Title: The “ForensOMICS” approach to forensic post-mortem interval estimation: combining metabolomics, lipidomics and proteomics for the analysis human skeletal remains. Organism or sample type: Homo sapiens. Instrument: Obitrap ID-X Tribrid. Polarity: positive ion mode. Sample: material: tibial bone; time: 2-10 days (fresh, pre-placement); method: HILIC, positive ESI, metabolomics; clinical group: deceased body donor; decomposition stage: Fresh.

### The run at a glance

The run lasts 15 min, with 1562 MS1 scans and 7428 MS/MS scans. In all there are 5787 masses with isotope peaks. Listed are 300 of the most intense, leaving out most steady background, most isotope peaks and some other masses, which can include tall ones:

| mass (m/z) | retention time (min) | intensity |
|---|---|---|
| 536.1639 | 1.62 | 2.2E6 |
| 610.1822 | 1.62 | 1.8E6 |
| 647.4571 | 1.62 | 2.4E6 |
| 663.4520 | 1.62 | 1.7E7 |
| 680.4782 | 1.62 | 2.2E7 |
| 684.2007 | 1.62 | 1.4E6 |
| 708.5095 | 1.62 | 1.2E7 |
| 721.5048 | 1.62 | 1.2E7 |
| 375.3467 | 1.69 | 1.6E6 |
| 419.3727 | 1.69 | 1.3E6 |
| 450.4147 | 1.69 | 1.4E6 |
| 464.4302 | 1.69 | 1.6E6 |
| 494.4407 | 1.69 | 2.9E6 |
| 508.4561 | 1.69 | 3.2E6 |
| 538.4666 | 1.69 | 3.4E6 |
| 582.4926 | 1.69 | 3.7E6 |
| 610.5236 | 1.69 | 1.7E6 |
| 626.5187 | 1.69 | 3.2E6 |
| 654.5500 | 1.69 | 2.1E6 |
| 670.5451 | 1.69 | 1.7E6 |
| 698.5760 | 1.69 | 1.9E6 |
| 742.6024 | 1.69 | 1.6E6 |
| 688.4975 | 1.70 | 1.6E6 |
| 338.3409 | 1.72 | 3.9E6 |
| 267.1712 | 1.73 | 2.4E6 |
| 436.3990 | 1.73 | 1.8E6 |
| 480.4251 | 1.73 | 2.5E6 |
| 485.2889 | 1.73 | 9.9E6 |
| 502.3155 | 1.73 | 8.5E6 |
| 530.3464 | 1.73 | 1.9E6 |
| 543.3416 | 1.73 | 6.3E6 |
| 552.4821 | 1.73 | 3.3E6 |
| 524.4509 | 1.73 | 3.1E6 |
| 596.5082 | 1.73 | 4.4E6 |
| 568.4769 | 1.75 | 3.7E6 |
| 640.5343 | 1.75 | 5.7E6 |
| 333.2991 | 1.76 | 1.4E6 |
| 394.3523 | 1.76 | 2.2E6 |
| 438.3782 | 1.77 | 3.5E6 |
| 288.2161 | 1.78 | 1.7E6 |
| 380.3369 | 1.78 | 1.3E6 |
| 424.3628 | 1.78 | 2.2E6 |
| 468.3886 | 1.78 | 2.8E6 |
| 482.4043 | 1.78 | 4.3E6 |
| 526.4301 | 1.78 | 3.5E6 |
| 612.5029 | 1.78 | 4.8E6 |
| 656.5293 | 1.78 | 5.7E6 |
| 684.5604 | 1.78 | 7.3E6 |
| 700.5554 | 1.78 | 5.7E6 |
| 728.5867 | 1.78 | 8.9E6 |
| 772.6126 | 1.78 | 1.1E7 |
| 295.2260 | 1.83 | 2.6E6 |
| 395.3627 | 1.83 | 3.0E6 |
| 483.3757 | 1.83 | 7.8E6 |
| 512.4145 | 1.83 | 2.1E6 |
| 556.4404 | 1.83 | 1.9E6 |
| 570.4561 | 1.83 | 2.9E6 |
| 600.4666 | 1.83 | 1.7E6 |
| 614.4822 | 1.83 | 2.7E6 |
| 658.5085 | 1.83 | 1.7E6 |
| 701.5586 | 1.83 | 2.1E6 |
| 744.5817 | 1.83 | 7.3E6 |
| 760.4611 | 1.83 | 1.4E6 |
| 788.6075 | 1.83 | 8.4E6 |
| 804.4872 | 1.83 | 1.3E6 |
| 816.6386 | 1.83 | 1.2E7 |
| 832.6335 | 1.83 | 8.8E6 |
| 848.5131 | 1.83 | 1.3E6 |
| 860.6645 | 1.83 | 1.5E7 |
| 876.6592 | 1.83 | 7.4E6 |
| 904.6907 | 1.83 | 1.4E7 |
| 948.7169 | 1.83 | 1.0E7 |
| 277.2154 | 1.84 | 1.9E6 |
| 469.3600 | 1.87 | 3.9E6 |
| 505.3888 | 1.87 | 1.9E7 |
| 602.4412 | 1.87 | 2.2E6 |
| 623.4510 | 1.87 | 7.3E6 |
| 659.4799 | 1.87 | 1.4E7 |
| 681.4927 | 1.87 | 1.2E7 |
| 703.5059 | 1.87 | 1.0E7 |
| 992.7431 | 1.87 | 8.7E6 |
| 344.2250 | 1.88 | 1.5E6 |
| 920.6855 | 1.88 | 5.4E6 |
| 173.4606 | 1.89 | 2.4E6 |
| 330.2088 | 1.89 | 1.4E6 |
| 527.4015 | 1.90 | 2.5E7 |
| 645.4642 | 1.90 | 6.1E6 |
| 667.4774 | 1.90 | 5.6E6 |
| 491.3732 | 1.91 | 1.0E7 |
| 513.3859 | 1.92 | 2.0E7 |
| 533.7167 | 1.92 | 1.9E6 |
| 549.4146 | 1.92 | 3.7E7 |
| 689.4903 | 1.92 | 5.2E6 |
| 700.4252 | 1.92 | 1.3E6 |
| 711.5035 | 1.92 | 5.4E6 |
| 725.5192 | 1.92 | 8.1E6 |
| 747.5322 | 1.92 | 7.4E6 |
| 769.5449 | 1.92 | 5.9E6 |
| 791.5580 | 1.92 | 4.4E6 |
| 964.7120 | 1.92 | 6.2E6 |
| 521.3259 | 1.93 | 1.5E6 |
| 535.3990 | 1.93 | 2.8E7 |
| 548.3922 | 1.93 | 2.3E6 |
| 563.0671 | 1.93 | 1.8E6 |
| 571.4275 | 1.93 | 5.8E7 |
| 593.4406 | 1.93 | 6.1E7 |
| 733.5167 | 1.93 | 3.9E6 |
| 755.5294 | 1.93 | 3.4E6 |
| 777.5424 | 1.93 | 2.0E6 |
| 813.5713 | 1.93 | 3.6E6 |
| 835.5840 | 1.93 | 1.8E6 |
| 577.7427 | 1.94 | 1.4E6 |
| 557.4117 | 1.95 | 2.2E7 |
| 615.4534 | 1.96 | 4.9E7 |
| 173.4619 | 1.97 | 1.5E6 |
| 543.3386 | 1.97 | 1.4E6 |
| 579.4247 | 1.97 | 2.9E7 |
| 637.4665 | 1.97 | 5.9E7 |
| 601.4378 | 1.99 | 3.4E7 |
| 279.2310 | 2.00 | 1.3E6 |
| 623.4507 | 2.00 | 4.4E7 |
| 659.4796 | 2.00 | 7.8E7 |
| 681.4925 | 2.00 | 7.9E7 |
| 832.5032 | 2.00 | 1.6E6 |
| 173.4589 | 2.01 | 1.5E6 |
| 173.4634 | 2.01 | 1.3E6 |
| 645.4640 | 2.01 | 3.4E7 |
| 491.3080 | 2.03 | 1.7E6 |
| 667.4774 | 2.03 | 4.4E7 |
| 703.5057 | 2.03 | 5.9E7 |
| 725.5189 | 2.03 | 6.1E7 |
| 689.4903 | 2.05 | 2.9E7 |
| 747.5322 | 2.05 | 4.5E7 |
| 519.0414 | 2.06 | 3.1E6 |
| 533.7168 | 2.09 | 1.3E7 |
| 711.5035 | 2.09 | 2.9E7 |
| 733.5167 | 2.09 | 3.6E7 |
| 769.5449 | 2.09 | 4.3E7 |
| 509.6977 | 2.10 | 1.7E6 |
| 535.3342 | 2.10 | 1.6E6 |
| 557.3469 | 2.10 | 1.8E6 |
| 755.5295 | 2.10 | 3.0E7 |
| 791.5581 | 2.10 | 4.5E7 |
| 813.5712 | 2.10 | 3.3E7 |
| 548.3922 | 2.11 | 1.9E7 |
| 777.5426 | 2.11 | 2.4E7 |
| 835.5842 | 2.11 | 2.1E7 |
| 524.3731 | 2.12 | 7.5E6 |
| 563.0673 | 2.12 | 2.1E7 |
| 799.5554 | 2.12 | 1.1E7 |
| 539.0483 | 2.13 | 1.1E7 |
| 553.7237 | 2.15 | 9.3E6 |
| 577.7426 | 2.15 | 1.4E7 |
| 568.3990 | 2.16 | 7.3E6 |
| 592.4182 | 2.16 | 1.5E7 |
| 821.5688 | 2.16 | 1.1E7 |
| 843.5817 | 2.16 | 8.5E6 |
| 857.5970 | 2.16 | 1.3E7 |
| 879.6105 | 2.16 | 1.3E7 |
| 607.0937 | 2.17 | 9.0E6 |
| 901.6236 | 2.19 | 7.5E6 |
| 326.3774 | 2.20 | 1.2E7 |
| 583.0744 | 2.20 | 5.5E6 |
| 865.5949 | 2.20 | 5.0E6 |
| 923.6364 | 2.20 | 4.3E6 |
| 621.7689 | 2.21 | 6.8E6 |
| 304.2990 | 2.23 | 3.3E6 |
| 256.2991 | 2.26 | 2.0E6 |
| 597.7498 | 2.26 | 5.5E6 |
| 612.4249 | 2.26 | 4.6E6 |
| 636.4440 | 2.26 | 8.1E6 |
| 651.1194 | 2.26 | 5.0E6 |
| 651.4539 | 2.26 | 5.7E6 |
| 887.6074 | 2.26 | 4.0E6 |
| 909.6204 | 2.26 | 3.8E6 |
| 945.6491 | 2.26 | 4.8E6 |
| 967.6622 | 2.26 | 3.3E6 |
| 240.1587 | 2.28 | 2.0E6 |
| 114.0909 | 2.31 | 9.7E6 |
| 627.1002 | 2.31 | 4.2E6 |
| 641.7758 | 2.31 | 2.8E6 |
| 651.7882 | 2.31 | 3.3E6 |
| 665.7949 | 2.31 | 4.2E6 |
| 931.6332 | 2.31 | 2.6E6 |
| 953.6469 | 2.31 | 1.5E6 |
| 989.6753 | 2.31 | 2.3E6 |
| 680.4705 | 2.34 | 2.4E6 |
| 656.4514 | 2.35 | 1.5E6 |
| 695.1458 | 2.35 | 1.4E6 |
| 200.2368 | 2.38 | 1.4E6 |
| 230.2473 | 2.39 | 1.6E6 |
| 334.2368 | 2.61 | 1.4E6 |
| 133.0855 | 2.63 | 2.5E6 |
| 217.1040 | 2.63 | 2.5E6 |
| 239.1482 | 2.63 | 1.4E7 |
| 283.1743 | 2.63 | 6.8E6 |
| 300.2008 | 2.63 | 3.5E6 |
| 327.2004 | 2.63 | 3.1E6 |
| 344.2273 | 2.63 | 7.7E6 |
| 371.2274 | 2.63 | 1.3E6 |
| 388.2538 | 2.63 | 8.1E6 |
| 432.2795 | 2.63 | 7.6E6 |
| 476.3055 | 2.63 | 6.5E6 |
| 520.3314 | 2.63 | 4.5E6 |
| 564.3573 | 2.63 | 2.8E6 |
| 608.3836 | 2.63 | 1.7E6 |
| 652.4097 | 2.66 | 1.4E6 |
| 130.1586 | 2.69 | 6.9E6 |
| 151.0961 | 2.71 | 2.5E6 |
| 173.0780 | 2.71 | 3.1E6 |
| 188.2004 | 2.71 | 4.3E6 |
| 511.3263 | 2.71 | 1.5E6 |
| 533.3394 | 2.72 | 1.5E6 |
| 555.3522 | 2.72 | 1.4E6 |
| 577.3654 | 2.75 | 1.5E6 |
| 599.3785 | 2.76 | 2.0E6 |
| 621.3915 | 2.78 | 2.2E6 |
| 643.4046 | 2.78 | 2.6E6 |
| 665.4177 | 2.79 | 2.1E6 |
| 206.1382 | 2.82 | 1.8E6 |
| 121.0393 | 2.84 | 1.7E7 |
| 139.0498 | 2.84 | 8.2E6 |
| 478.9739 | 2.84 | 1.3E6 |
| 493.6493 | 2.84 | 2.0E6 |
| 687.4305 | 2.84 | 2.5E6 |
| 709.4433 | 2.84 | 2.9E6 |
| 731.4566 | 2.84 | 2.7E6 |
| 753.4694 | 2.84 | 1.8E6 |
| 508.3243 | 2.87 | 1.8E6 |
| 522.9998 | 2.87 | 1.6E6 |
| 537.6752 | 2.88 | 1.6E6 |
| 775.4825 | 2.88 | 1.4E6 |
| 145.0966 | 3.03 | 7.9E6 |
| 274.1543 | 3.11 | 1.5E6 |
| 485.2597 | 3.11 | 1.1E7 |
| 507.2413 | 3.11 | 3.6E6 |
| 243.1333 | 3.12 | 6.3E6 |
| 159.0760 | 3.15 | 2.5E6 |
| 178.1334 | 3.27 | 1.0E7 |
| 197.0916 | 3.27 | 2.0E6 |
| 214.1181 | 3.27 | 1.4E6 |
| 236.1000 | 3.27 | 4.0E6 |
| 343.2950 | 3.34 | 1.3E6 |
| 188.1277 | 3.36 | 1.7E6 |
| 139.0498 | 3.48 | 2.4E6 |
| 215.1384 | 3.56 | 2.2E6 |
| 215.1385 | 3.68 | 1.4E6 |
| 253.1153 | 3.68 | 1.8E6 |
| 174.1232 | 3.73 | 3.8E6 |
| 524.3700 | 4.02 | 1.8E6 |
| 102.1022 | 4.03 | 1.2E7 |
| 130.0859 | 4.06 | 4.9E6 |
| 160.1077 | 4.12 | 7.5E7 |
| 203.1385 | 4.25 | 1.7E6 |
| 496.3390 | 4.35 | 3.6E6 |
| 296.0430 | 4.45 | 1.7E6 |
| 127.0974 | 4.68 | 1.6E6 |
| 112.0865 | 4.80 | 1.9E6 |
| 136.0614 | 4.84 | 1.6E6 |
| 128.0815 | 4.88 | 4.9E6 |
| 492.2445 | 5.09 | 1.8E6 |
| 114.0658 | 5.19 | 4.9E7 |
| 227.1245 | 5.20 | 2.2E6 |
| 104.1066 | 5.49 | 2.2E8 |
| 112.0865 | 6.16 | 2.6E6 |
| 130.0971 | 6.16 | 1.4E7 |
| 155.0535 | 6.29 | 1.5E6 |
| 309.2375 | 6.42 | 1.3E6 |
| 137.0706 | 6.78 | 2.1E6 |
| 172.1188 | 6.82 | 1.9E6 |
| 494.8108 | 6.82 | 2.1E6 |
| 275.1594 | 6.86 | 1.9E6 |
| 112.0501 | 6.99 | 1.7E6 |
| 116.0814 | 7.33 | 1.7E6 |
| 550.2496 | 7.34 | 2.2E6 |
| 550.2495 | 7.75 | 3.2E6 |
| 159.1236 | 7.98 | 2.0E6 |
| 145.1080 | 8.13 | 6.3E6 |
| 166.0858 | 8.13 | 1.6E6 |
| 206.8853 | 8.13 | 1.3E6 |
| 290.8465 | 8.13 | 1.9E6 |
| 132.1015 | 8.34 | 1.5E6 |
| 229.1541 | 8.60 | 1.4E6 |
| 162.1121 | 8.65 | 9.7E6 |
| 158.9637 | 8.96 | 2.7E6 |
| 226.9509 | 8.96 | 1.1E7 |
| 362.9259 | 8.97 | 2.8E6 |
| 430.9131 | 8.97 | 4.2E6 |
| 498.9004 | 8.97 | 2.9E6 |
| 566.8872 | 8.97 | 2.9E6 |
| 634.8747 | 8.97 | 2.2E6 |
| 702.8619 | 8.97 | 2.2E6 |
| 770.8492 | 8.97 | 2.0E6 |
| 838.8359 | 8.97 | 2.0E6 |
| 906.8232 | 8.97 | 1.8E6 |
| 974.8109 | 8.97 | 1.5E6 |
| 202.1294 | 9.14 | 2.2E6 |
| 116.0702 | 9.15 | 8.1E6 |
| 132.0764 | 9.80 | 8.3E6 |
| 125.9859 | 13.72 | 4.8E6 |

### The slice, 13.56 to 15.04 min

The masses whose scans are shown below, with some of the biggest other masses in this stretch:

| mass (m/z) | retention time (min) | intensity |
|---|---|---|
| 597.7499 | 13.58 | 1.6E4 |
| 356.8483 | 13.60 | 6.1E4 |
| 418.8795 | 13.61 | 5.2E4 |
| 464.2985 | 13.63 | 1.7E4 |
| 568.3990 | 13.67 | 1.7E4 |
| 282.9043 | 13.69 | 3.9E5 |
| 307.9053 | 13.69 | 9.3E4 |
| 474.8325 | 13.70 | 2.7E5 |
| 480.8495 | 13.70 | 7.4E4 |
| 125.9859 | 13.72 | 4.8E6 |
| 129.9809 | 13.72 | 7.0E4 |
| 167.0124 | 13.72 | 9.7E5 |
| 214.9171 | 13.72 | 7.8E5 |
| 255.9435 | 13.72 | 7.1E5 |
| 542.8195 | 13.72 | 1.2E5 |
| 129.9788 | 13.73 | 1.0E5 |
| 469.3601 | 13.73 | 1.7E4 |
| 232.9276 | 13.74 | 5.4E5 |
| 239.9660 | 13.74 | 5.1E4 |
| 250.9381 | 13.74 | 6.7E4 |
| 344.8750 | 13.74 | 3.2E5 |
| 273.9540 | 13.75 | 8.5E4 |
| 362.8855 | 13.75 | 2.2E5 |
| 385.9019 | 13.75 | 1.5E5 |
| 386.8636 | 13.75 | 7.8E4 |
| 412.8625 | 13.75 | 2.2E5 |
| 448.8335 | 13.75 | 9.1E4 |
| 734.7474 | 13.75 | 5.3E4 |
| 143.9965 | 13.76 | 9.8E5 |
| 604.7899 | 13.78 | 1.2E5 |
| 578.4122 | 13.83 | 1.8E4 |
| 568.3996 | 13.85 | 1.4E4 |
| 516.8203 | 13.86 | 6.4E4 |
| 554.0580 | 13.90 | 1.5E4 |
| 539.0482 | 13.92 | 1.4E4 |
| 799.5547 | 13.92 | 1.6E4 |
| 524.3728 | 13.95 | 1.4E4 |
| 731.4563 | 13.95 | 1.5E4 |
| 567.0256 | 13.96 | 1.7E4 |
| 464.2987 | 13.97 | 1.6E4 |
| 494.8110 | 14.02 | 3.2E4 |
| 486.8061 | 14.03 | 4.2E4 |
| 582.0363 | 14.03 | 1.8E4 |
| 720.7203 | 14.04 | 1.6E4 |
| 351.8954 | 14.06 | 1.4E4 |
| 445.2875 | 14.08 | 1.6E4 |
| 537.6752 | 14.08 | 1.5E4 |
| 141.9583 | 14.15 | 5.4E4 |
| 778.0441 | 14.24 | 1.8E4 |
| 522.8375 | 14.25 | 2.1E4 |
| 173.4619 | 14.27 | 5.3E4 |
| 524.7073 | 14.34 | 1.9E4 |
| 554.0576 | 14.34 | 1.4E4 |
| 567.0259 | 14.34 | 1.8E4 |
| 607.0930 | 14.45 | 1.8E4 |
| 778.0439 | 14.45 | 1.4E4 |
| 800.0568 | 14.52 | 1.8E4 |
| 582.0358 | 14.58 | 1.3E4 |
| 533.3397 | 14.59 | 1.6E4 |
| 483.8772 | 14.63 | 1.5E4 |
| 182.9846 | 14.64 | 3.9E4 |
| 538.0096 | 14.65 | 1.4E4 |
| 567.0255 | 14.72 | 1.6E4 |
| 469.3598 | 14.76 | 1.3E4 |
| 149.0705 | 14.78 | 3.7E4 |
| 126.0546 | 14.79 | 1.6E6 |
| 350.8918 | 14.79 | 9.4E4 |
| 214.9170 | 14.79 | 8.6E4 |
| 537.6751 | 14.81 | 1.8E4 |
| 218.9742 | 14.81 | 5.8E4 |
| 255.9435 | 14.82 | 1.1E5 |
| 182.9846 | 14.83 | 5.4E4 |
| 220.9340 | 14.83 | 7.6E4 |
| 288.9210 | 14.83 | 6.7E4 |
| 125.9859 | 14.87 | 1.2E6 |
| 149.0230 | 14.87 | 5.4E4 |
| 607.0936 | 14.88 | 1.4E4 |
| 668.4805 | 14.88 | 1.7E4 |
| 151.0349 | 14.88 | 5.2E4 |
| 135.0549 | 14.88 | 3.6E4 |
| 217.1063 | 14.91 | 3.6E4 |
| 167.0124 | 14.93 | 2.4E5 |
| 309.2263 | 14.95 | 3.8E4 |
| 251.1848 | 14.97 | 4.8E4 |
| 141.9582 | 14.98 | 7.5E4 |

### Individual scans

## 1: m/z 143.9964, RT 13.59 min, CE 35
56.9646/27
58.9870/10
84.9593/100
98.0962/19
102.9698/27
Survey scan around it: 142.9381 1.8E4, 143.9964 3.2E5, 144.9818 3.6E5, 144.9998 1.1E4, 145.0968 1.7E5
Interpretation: Likely inorganic or metal-containing ion.

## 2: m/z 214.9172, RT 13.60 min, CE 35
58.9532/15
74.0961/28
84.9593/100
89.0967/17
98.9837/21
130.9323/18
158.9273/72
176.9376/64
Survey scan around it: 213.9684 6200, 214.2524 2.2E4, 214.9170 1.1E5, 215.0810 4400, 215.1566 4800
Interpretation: Likely inorganic or metal-containing ion.

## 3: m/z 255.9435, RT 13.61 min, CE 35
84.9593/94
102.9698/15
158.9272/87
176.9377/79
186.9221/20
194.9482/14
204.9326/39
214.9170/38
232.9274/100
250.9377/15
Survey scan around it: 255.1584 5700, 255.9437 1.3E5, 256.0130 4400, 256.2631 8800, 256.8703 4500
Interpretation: Likely inorganic or metal-containing ion.

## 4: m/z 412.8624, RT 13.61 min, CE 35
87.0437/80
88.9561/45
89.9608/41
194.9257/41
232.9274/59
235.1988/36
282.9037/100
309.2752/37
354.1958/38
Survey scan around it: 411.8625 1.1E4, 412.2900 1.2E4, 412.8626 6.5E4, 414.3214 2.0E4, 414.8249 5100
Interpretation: Likely inorganic or metal-containing ion. A better scan would help confirm this.

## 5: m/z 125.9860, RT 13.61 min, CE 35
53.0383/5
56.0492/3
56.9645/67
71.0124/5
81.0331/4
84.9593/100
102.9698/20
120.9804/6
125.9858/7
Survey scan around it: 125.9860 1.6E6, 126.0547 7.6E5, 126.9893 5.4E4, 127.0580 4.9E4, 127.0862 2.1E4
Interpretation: Likely calcium adduct ion: CaC3H4NO2+.

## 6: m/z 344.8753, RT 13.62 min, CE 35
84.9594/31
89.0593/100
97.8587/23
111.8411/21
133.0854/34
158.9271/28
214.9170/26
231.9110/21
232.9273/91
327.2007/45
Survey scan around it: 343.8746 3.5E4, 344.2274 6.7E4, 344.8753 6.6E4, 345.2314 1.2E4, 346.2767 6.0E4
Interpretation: Likely inorganic or metal-containing ion. A better scan would help confirm this. The spectrum may be mixed.

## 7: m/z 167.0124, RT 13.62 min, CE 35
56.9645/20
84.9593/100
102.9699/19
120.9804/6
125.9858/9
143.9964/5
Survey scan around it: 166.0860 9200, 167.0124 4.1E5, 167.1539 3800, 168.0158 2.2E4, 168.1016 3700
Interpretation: Likely inorganic or metal-containing ion.

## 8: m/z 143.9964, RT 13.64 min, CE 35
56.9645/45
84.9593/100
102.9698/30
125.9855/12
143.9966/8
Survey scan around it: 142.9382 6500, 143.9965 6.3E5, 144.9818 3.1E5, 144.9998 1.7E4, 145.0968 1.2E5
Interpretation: Likely inorganic or metal-containing ion.

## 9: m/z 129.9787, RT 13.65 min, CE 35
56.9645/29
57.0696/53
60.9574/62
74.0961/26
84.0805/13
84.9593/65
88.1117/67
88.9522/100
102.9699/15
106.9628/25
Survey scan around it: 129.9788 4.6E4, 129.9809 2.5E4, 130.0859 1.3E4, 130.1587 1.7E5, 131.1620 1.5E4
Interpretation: Likely inorganic or metal-containing ion. The spectrum may be mixed.

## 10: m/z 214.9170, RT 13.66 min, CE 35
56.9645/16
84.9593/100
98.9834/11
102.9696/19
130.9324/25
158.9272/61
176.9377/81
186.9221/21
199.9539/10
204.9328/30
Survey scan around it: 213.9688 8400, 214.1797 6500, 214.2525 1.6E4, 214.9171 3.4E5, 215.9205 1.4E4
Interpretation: Likely inorganic or metal-containing ion.

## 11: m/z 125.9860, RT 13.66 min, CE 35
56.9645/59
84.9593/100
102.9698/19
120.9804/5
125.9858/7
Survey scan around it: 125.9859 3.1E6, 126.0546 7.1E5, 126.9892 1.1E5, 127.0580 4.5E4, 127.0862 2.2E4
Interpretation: Likely calcium adduct ion: CaC3H4NO2+.

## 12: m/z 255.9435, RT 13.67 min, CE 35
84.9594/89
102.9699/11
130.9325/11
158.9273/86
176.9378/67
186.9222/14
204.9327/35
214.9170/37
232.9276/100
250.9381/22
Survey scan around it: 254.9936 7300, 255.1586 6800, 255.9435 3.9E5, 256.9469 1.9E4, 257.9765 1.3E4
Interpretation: Likely inorganic or metal-containing ion.

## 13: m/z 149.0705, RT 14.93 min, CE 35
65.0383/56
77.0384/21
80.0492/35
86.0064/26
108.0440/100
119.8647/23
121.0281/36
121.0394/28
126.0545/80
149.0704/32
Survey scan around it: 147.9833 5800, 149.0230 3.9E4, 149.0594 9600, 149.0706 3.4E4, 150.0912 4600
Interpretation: The ion is C8H9N2O+.
Annotated peaks: 65.0383: C5H5+; 77.0384: C6H5+; 80.0492: C5H6N+; 108.0440: C6H6NO+; 121.0394: C6H5N2O+; 149.0704: C8H9N2O+ precursor

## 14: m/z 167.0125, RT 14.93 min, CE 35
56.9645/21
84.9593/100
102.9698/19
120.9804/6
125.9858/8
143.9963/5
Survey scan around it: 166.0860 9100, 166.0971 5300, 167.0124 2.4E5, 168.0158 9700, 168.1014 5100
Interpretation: Likely inorganic or metal-containing ion.

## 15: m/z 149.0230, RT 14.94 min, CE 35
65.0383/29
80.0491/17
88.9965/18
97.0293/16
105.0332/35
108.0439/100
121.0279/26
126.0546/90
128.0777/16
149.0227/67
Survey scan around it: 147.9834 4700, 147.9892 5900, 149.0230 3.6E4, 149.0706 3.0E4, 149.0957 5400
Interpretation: The ion is C8H5O3+. Much of the strong signal is not assigned to this ion. The spectrum may be mixed.

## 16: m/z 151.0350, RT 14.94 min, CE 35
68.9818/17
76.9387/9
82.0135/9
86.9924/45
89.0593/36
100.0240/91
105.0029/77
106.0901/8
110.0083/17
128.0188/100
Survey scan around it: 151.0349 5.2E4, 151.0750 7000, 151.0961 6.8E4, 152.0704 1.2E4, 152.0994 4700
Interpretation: Likely magnesium adduct ion: MgC5H7N2O2+. The spectrum may be mixed.

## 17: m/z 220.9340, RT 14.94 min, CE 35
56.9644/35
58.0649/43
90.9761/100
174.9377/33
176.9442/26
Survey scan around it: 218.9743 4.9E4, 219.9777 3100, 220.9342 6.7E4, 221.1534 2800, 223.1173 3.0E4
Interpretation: Likely inorganic or metal-containing ion.

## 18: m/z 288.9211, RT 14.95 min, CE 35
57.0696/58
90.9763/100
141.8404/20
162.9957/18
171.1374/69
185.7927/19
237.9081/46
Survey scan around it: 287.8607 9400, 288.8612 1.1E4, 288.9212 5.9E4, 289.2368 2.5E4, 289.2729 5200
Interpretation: Unassigned.

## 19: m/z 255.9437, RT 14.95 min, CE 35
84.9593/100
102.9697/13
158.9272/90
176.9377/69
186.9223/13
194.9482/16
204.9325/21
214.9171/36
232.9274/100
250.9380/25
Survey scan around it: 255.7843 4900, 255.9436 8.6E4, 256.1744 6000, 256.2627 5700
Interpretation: Likely inorganic or metal-containing ion.

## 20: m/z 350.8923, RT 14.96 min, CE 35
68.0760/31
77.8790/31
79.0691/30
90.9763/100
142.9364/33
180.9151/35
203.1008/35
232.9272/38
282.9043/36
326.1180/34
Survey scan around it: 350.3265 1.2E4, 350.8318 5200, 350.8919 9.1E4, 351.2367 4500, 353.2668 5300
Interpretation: Likely inorganic or metal-containing ion. A better scan would help confirm this.

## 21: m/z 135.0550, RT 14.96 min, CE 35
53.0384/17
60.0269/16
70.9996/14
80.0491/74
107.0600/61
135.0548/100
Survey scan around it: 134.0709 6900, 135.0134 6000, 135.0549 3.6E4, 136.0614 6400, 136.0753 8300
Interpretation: Ion C7H7N2O+, likely [M+H]+ of C7H6N2O; structure open.
Candidates, with the chance of each: 1,2-dihydropyrrolo[2,3-c]pyridin-3-one, O=C1CNc2cnccc21 as [M+H]+ 0.06; 3,5-diaminobenzoic acid, Nc1cc(N)cc(C(=O)O)c1 as [M+H-H2O]+ 0.04; 3-(1-methylimidazol-4-yl)prop-2-ynal, Cn1cnc(C#CC=O)c1 as [M+H]+ 0.04; 2,6-dihydropyrrolo[2,3-c]pyridin-7-one, O=c1[nH]ccc2c1=NCC=2 as [M+H]+ 0.04; not listed 0.82
Annotated peaks: 53.0384: C4H5+; 80.0491: C5H6N+; 107.0600: C6H7N2+; 135.0548: C7H7N2O+ precursor

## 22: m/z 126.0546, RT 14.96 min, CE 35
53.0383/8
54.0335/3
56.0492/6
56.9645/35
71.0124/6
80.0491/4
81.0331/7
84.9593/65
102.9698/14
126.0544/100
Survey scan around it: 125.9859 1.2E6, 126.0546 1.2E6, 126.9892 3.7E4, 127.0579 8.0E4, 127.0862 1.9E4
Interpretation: The ion is C6H8NO2+. Much of the strong signal is not assigned to this ion. The spectrum may be mixed.

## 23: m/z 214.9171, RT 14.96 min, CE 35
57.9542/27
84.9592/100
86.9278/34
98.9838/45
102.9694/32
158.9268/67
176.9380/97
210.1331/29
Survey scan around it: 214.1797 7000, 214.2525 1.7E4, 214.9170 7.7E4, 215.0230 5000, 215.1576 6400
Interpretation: Likely inorganic or metal-containing ion.

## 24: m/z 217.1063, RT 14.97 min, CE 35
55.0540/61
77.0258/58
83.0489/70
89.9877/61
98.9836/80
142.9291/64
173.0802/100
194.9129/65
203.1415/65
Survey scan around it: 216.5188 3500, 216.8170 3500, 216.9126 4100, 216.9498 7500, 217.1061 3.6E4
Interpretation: Ion formula probably C10H17O5+. A better scan would help confirm this. Much of the strong signal is not assigned to this ion.

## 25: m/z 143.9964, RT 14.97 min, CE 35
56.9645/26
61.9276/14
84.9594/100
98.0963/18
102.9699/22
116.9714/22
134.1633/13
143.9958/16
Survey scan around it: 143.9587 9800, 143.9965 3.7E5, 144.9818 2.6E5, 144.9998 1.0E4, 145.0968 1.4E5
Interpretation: Likely inorganic or metal-containing ion.

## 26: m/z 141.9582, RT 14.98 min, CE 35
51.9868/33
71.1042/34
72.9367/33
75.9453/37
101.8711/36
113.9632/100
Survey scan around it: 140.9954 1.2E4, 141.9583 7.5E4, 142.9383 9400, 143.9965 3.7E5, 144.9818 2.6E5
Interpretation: Likely inorganic or metal-containing ion.

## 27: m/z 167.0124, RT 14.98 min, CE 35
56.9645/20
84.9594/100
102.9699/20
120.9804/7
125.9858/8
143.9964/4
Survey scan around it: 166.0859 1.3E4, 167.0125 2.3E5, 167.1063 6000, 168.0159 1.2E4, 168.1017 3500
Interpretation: Likely inorganic or metal-containing ion.

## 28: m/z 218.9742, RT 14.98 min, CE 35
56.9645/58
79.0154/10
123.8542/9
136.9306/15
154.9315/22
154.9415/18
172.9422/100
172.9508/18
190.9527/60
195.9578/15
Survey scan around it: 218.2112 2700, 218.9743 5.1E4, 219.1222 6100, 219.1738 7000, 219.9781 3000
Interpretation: Likely inorganic or metal-containing ion.

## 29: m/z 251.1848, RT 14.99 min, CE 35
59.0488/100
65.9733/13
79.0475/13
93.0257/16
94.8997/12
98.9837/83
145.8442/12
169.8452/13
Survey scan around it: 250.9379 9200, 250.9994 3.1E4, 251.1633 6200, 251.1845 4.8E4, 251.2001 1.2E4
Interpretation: The ion is C12H27O5+. A better scan would help confirm this. Much of the strong signal is not assigned to this ion. The spectrum may be mixed.

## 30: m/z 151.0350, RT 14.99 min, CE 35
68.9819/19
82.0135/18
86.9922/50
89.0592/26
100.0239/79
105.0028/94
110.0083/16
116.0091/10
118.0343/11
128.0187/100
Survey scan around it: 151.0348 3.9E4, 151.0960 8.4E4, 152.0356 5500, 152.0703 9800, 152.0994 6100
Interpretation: Likely magnesium adduct ion: MgC5H7N2O2+. The spectrum may be mixed.

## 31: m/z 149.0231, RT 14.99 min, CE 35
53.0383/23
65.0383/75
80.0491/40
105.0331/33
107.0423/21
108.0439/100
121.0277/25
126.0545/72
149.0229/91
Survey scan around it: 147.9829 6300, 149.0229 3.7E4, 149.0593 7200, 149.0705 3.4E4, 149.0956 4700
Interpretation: The ion is C8H5O3+. The spectrum may be mixed.

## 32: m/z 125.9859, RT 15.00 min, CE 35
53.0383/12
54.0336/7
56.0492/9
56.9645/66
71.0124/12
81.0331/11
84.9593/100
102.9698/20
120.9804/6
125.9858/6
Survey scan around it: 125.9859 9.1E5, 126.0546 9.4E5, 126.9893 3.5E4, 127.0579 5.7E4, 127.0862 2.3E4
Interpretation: Likely calcium adduct ion: CaC3H4NO2+. The spectrum may be mixed.

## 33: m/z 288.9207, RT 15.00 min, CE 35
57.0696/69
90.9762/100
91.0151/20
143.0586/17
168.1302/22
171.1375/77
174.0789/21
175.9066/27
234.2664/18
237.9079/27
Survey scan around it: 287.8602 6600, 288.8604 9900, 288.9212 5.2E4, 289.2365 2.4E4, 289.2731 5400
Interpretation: Unknown.

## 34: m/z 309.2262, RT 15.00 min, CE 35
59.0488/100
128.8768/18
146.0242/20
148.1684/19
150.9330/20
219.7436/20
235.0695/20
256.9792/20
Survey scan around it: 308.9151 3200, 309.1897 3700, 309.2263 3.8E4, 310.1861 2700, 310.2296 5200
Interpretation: [M+H]+ of C15H32O6; best candidate, uncertain: PPG (5), CC(O)COC(C)COC(C)COC(C)COC(C)CO. Much of the strong signal is not assigned to this ion.

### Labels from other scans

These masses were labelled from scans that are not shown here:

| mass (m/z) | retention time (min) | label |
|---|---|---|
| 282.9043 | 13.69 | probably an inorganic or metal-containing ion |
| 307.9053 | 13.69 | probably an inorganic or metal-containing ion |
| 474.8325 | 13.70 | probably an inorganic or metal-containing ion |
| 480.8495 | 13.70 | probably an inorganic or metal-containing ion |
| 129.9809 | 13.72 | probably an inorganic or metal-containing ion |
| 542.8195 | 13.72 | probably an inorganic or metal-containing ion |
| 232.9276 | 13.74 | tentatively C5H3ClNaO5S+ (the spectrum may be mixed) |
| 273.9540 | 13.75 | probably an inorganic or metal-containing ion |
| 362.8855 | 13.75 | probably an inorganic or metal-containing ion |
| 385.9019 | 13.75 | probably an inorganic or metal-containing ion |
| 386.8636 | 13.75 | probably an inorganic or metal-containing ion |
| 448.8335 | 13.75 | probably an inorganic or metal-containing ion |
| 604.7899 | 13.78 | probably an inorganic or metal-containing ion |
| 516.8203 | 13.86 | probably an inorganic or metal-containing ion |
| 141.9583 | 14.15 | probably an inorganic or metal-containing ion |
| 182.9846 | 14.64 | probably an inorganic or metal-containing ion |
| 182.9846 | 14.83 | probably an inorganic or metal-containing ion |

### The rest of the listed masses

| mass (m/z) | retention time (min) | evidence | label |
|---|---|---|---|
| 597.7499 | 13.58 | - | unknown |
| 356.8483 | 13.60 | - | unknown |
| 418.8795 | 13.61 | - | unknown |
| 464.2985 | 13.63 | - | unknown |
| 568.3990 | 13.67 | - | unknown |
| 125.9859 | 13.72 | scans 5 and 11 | probably a calcium adduct ion |
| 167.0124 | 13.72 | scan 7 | probably an inorganic or metal-containing ion |
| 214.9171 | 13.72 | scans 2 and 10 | probably an inorganic or metal-containing ion |
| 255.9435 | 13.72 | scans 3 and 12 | probably an inorganic or metal-containing ion |
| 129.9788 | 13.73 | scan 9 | probably an inorganic or metal-containing ion |
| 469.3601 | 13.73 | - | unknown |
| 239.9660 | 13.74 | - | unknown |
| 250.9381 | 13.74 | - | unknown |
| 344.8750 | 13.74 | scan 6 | probably an inorganic or metal-containing ion |
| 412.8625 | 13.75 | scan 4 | probably an inorganic or metal-containing ion |
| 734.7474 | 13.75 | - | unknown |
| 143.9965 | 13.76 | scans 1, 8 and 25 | probably an inorganic or metal-containing ion |
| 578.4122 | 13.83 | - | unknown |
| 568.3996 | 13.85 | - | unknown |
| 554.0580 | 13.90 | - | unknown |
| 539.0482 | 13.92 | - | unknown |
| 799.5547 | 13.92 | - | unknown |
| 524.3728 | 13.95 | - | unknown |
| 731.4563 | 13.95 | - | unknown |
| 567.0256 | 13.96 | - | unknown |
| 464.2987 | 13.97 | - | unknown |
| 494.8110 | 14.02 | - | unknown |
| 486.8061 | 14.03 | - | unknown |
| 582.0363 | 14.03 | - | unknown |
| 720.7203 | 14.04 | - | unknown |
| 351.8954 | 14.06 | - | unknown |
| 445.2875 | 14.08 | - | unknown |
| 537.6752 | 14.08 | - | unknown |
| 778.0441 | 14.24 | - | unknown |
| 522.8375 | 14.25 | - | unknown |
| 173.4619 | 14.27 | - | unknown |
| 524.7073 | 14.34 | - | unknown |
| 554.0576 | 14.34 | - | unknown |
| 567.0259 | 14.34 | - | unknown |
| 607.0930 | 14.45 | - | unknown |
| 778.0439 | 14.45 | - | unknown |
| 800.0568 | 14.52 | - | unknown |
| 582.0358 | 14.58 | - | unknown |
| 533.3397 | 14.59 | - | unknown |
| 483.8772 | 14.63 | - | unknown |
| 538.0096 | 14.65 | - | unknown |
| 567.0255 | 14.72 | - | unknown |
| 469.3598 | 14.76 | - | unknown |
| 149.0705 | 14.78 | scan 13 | C8H9N2O+ |
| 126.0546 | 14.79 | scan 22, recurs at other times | probably C6H8NO2+ (the spectrum may be mixed) (perhaps background, or a peak's tail) |
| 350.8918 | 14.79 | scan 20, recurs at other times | probably an inorganic or metal-containing ion (perhaps background, or a peak's tail) |
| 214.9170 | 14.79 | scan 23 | probably an inorganic or metal-containing ion |
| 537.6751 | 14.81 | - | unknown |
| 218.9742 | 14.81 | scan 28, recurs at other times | probably an inorganic or metal-containing ion (perhaps background, or a peak's tail) |
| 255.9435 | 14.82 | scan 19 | probably an inorganic or metal-containing ion |
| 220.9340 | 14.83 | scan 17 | probably an inorganic or metal-containing ion |
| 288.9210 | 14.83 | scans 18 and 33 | unknown |
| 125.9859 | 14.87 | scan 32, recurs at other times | probably a calcium adduct ion (perhaps background, or a peak's tail) |
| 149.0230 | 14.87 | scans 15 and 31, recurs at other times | probably C8H5O3+ (the spectrum may be mixed) (perhaps background, or a peak's tail) |
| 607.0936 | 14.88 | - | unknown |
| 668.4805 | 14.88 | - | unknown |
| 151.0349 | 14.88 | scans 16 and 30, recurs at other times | probably a magnesium adduct ion (perhaps background, or a peak's tail) |
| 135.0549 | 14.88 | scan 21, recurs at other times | probably C7H6N2O [M+H]+ (perhaps background, or a peak's tail) |
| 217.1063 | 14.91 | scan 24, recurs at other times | tentatively C10H17O5+ (the spectrum may be mixed) (perhaps background, or a peak's tail) |
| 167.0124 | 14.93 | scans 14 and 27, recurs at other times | probably an inorganic or metal-containing ion (perhaps background, or a peak's tail) |
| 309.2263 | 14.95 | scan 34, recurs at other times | tentatively PPG (5), C15H32O6 [M+H]+ (the spectrum may be mixed), usually a lab contaminant (perhaps background, or a peak's tail) |
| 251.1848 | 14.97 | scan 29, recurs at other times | probably C12H27O5+ (the spectrum may be mixed) (perhaps background, or a peak's tail) |
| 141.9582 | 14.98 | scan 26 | probably an inorganic or metal-containing ion |